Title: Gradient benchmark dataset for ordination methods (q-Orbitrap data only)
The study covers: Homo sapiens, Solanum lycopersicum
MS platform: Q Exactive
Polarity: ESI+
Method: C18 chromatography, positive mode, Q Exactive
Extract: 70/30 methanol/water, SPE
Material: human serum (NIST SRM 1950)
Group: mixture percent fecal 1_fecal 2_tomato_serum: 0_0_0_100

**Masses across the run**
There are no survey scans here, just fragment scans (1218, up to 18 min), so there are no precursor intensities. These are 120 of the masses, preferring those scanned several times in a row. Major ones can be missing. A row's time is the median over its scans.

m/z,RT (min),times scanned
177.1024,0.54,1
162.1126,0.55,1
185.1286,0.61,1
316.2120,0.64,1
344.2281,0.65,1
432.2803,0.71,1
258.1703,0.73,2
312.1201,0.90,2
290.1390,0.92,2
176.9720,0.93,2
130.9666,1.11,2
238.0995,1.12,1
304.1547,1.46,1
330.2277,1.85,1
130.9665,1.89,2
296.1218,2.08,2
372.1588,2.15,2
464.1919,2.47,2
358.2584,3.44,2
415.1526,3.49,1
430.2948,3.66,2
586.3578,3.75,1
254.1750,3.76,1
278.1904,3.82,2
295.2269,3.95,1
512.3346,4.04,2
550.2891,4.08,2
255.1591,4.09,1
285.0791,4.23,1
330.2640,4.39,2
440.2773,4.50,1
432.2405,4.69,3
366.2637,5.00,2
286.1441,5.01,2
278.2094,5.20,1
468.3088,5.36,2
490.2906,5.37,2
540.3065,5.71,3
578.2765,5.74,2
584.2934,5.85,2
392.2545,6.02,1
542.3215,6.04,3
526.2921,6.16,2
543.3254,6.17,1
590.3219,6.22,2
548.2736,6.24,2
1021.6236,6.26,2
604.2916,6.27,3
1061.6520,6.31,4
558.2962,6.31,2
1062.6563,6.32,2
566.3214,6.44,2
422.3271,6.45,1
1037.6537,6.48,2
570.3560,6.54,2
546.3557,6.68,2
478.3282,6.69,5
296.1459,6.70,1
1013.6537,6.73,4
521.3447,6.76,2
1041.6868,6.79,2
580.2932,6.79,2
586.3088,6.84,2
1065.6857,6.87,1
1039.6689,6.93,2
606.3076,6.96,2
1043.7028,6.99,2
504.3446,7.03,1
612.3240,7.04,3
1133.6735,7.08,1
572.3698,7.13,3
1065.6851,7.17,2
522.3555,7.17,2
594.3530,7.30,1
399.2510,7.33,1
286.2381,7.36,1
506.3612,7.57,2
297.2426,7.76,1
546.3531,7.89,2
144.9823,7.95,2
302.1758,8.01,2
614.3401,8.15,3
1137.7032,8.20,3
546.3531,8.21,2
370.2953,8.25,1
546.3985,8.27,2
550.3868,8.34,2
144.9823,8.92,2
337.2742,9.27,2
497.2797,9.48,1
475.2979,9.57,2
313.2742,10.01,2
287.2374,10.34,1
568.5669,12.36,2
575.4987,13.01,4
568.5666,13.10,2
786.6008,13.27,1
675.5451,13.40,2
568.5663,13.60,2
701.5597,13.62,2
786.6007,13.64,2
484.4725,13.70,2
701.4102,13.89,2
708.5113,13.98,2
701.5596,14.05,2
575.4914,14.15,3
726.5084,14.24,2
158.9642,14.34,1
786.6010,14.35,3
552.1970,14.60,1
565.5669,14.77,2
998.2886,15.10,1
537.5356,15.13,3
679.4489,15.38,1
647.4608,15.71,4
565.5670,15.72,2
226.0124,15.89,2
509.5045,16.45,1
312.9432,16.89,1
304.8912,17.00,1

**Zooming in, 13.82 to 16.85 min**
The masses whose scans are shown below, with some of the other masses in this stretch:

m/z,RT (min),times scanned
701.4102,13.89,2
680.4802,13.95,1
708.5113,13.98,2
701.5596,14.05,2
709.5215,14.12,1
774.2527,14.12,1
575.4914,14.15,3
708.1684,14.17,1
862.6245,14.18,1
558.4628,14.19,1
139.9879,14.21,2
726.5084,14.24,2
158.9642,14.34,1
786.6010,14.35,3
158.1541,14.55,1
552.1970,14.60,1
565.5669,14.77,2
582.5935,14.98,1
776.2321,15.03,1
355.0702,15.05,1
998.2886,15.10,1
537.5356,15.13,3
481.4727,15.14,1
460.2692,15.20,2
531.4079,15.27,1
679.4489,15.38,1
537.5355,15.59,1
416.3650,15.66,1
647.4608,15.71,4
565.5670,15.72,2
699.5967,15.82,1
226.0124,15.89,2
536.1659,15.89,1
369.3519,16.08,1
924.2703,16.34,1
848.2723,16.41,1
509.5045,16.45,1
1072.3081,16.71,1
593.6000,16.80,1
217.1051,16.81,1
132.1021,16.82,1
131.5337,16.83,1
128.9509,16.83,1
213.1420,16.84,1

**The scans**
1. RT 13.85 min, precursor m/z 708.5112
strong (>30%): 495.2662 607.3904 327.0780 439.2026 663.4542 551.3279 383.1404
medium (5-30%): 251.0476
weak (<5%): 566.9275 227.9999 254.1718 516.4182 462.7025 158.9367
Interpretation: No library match. Ranked ion formulas (unconfirmed): C44H71NO4P+, score 0.08. Neutral losses: C2H7N to 663.4542.

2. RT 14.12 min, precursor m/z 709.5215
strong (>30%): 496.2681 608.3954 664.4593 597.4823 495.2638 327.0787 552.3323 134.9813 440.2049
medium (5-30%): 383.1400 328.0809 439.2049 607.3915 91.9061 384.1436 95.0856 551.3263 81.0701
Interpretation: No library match. Formula: undetermined. Low-mass fragments fit 95.0856 C7H11+, 81.0701 C6H9+.

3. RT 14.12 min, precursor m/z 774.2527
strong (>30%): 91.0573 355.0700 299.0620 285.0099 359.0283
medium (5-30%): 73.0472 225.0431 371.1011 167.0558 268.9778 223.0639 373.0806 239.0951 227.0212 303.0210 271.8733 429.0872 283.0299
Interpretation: Reads as siloxane background ion.

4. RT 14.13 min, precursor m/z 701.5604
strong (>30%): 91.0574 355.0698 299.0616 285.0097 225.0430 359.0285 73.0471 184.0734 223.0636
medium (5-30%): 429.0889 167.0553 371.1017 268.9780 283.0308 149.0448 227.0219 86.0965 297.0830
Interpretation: Tentative composition C39H78N2O6P+.

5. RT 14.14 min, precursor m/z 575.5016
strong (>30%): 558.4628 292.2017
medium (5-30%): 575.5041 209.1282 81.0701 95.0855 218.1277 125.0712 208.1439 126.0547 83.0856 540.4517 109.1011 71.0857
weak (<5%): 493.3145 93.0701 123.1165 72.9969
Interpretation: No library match. Formula: undetermined. Low-mass fragments fit 126.0547 C6H8NO2+, 125.0712 C6H9N2O+, 109.1011 C8H13+, 95.0855 C7H11+, 83.0856 C6H11+, 81.0701 C6H9+, 71.0857 C5H11+.

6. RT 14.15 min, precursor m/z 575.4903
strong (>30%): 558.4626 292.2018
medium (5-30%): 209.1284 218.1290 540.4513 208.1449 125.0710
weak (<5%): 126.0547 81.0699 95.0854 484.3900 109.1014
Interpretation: Composition C34H63N4O3+; not identified further.
Assigned peaks:
- 81.0699 = C6H9+
- 125.0710 = C6H9N2O+
- 126.0547 = C6H8NO2+
- 208.1449 = C11H18N3O+
- 209.1284 = C11H17N2O2+
- 218.1290 = C12H16N3O+
- 292.2018 = C16H26N3O2+
- 540.4513 = C34H58N3O2+ (H2O + NH3 lost)
- 558.4626 = C34H60N3O3+ (NH3 lost)

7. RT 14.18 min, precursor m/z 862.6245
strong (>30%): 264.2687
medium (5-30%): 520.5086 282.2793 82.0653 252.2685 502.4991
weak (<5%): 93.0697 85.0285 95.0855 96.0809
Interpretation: Ion C46H88NO13+, likely [M+H]+ of C46H87NO13; structure open. Likely class: Sphingolipids.
Assigned peaks:
- 82.0653 = C5H8N+
- 252.2685 = C17H34N+
- 264.2687 = C18H34N+
- 282.2793 = C18H36NO+
- 502.4991 = C34H64NO+
- 520.5086 = C34H66NO2+

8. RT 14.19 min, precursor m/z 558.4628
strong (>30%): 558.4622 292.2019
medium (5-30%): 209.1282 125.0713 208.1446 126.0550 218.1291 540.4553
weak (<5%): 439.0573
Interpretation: Tentative composition C34H60N3O3+.
Assigned peaks:
- 125.0713 = C6H9N2O+
- 126.0550 = C6H8NO2+
- 208.1446 = C11H18N3O+
- 209.1282 = C11H17N2O2+
- 218.1291 = C12H16N3O+
- 292.2019 = C16H26N3O2+
- 558.4622 = C34H60N3O3+ precursor

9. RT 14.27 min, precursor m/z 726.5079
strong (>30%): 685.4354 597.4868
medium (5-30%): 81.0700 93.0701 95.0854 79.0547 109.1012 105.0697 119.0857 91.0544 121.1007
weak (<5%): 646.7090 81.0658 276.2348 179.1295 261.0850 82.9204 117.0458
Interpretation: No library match. Formula: undetermined. Low-mass fragments fit 121.1007 C9H13+, 119.0857 C9H11+, 109.1012 C8H13+, 105.0697 C8H9+, 95.0854 C7H11+, 93.0701 C7H9+, 91.0544 C7H7+, 81.0700 C6H9+, 79.0547 C6H7+.

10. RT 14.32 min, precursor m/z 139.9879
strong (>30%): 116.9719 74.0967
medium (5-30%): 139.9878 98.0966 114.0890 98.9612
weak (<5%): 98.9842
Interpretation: Reads as inorganic or metal-containing ion. This scan alone may not settle the call.

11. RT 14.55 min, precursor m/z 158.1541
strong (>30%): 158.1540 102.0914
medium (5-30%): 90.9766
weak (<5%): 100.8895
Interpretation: Ion C9H20NO+, likely [M+H]+ of C9H19NO; structure open.
Assigned peaks:
- 102.0914 = C5H12NO+ (C4H8 lost)
- 158.1540 = C9H20NO+ precursor

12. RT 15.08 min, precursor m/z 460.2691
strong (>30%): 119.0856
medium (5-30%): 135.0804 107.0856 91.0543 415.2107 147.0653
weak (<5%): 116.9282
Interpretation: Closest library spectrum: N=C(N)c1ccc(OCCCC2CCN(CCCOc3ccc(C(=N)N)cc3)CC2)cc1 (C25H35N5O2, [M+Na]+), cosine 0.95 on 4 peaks; too weak to name it. Ranked ion formulas (unconfirmed): C26H38NO6+, score 0.72. Assuming C26H38NO6+: peaks explained: 415.2107 C24H31O6+, 147.0653 C6H11O4+, 135.0804 C9H11O+, 119.0856 C9H11+, 107.0856 C8H11+, 91.0543 C7H7+.

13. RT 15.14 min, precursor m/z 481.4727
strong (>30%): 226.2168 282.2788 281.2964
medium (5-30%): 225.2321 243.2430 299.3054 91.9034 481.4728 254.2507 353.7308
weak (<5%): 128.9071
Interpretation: Ion C30H61N2O2+, likely [M+H]+ of C30H60N2O2; structure open.
Chance of each structure for C30H60N2O2 [M+H]+:
- CCCCCCCCCCCCCCCC(=O)NCCNC(=O)CCCCCCCCCCC (in silico) 0.18
- not listed 0.82
Assigned peaks:
- 225.2321 = C14H29N2+
- 226.2168 = C14H28NO+
- 243.2430 = C14H31N2O+
- 282.2788 = C18H36NO+ (C12H25NO lost)
- 299.3054 = C18H39N2O+ (C12H22O lost)
- 481.4728 = C30H61N2O2+ precursor

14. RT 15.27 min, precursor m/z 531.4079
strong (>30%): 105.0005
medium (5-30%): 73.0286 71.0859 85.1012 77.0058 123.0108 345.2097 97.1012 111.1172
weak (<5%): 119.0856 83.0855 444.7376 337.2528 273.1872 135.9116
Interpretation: Level 3: C30H58O5S | [M+H]+ | CCCCCCCCCCCCOC(=O)CCSCCC(=O)OCCCCCCC(O)CCCCC or isomer Chain isomers are possible. Belongs to Organic acids and derivatives > Carboxylic acids and derivatives.
Assigned peaks:
- 71.0859 = C5H11+
- 73.0286 = C3H5O2+
- 77.0058 = C2H5OS+
- 83.0855 = C6H11+
- 85.1012 = C6H13+
- 97.1012 = C7H13+
- 105.0005 = C3H5O2S+
- 111.1172 = C8H15+
- 119.0856 = C9H11+
- 123.0108 = C3H7O3S+
- 345.2097 = C18H33O4S+ (C12H26O lost)

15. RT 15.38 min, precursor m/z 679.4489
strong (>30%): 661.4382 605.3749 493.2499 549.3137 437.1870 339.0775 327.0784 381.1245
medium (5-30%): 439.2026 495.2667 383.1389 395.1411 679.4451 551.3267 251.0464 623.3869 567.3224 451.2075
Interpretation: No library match. Ranked ion formulas (unconfirmed): C42H64O5P+, score 0.54. The first would be C42H63O5P as [M+H]+. Assuming C42H64O5P+: fragments: 661.4382 C42H62O4P+, 623.3869 C38H56O5P+, 605.3749 C38H54O4P+, 567.3224 C34H48O5P+, 551.3267 C34H48O4P+, 549.3137 C34H46O4P+, 495.2667 C30H40O4P+, 493.2499 C30H38O4P+, 439.2026 C26H32O4P+, 437.1870 C26H30O4P+, 395.1411 C23H24O4P+, 381.1245 C22H22O4P+, 339.0775 C19H16O4P+, 327.0784 C18H16O4P+, 251.0464 C12H12O4P+. Neutral losses: H2O to 661.4382.

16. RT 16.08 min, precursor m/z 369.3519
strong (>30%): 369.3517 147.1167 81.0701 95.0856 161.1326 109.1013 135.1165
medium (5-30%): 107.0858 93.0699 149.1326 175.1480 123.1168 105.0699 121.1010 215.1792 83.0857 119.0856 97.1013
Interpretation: Composition C27H45+; not identified further. Likely class: Steroids and steroid derivatives.
Assigned peaks:
- 81.0701 = C6H9+
- 83.0857 = C6H11+
- 93.0699 = C7H9+
- 95.0856 = C7H11+
- 97.1013 = C7H13+
- 105.0699 = C8H9+
- 107.0858 = C8H11+
- 109.1013 = C8H13+
- 119.0856 = C9H11+
- 121.1010 = C9H13+
- 123.1168 = C9H15+
- 135.1165 = C10H15+
- 147.1167 = C11H15+
- 149.1326 = C11H17+
- 161.1326 = C12H17+
- 175.1480 = C13H19+ (C14H26 lost)
- 215.1792 = C16H23+ (C11H22 lost)
- 369.3517 = C27H45+ precursor

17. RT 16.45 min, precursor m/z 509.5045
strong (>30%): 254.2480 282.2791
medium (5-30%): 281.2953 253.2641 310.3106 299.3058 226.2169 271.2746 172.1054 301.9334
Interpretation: Ion C32H65N2O2+, likely [M+H]+ of C32H64N2O2; structure open. Likely class: Fatty Acyls.
Chance of each structure for C32H64N2O2 [M+H]+:
- N-[2-(tetradecanoylamino)ethyl]hexadecanamide, CCCCCCCCCCCCCCCC(=O)NCCNC(=O)CCCCCCCCCCCCC 0.50
- not listed 0.50
Assigned peaks:
- 226.2169 = C14H28NO+
- 253.2641 = C16H33N2+
- 254.2480 = C16H32NO+
- 271.2746 = C16H35N2O+
- 281.2953 = C18H37N2+
- 282.2791 = C18H36NO+
- 299.3058 = C18H39N2O+
- 310.3106 = C20H40NO+ (C12H25NO lost)

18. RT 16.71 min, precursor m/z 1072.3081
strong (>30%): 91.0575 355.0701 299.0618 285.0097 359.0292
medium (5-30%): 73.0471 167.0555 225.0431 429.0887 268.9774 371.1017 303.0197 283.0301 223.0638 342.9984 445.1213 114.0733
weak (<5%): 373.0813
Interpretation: Reads as siloxane background ion.

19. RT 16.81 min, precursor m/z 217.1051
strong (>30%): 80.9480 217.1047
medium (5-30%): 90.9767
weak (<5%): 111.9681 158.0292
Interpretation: Reads as inorganic or metal-containing ion.

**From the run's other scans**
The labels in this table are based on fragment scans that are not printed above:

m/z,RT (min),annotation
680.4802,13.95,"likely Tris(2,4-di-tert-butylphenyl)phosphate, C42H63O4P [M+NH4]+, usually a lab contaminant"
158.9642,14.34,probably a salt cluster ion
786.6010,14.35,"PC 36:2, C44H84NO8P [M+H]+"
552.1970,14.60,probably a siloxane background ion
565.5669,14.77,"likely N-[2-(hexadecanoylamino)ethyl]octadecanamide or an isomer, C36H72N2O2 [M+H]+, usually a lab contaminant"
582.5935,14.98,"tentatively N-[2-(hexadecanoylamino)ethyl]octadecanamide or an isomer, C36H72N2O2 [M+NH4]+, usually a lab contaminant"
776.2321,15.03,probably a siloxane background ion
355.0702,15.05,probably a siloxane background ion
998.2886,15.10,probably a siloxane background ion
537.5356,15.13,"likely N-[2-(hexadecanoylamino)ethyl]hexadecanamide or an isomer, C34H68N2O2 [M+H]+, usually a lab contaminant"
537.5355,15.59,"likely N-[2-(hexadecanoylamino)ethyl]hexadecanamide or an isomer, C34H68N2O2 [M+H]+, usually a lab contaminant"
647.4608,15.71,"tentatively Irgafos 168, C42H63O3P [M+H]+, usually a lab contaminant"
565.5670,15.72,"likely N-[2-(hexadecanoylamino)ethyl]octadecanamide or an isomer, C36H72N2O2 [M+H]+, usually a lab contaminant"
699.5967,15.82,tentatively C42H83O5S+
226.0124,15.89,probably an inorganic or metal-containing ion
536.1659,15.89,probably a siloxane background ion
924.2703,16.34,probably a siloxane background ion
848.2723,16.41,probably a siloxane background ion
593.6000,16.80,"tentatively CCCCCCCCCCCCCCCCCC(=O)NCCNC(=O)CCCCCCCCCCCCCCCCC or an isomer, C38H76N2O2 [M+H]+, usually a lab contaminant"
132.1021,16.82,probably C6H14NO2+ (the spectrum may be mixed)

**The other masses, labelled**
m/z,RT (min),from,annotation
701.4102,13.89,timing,"probably [M+K]+ of the molecule that gives 680.4802 (likely Tris(2,4-di-tert-butylphenyl)phosphate), usually a lab contaminant"
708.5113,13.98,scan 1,unknown
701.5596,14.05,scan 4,tentatively C39H78N2O6P+
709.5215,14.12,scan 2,unknown
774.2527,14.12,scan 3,probably a siloxane background ion
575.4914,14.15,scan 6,C34H63N4O3+
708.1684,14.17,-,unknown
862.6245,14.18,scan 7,probably C46H87NO13 [M+H]+
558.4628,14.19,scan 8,tentatively C34H60N3O3+
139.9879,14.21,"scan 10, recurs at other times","probably an inorganic or metal-containing ion (perhaps background, or a peak's tail)"
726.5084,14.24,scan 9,unknown
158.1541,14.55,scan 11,probably C9H19NO [M+H]+
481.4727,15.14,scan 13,probably C30H60N2O2 [M+H]+
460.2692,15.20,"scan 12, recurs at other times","unknown (perhaps background, or a peak's tail)"
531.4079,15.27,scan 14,"tentatively CCCCCCCCCCCCOC(=O)CCSCCC(=O)OCCCCCCC(O)CCCCC or an isomer, C30H58O5S [M+H]+, usually a lab contaminant"
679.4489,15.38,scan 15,unknown
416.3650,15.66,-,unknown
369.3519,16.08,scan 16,C27H45+
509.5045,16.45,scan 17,probably C32H64N2O2 [M+H]+
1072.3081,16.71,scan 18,probably a siloxane background ion
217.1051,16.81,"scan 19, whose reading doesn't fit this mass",unknown
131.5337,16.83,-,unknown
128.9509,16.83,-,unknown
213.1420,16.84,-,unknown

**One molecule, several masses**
- At 13.95 min, 2 masses probably come from one molecule, likely Tris(2,4-di-tert-butylphenyl)phosphate (C42H63O4P), usually a lab contaminant: 680.4802 [M+NH4]+ and 701.4102 [M+K]+.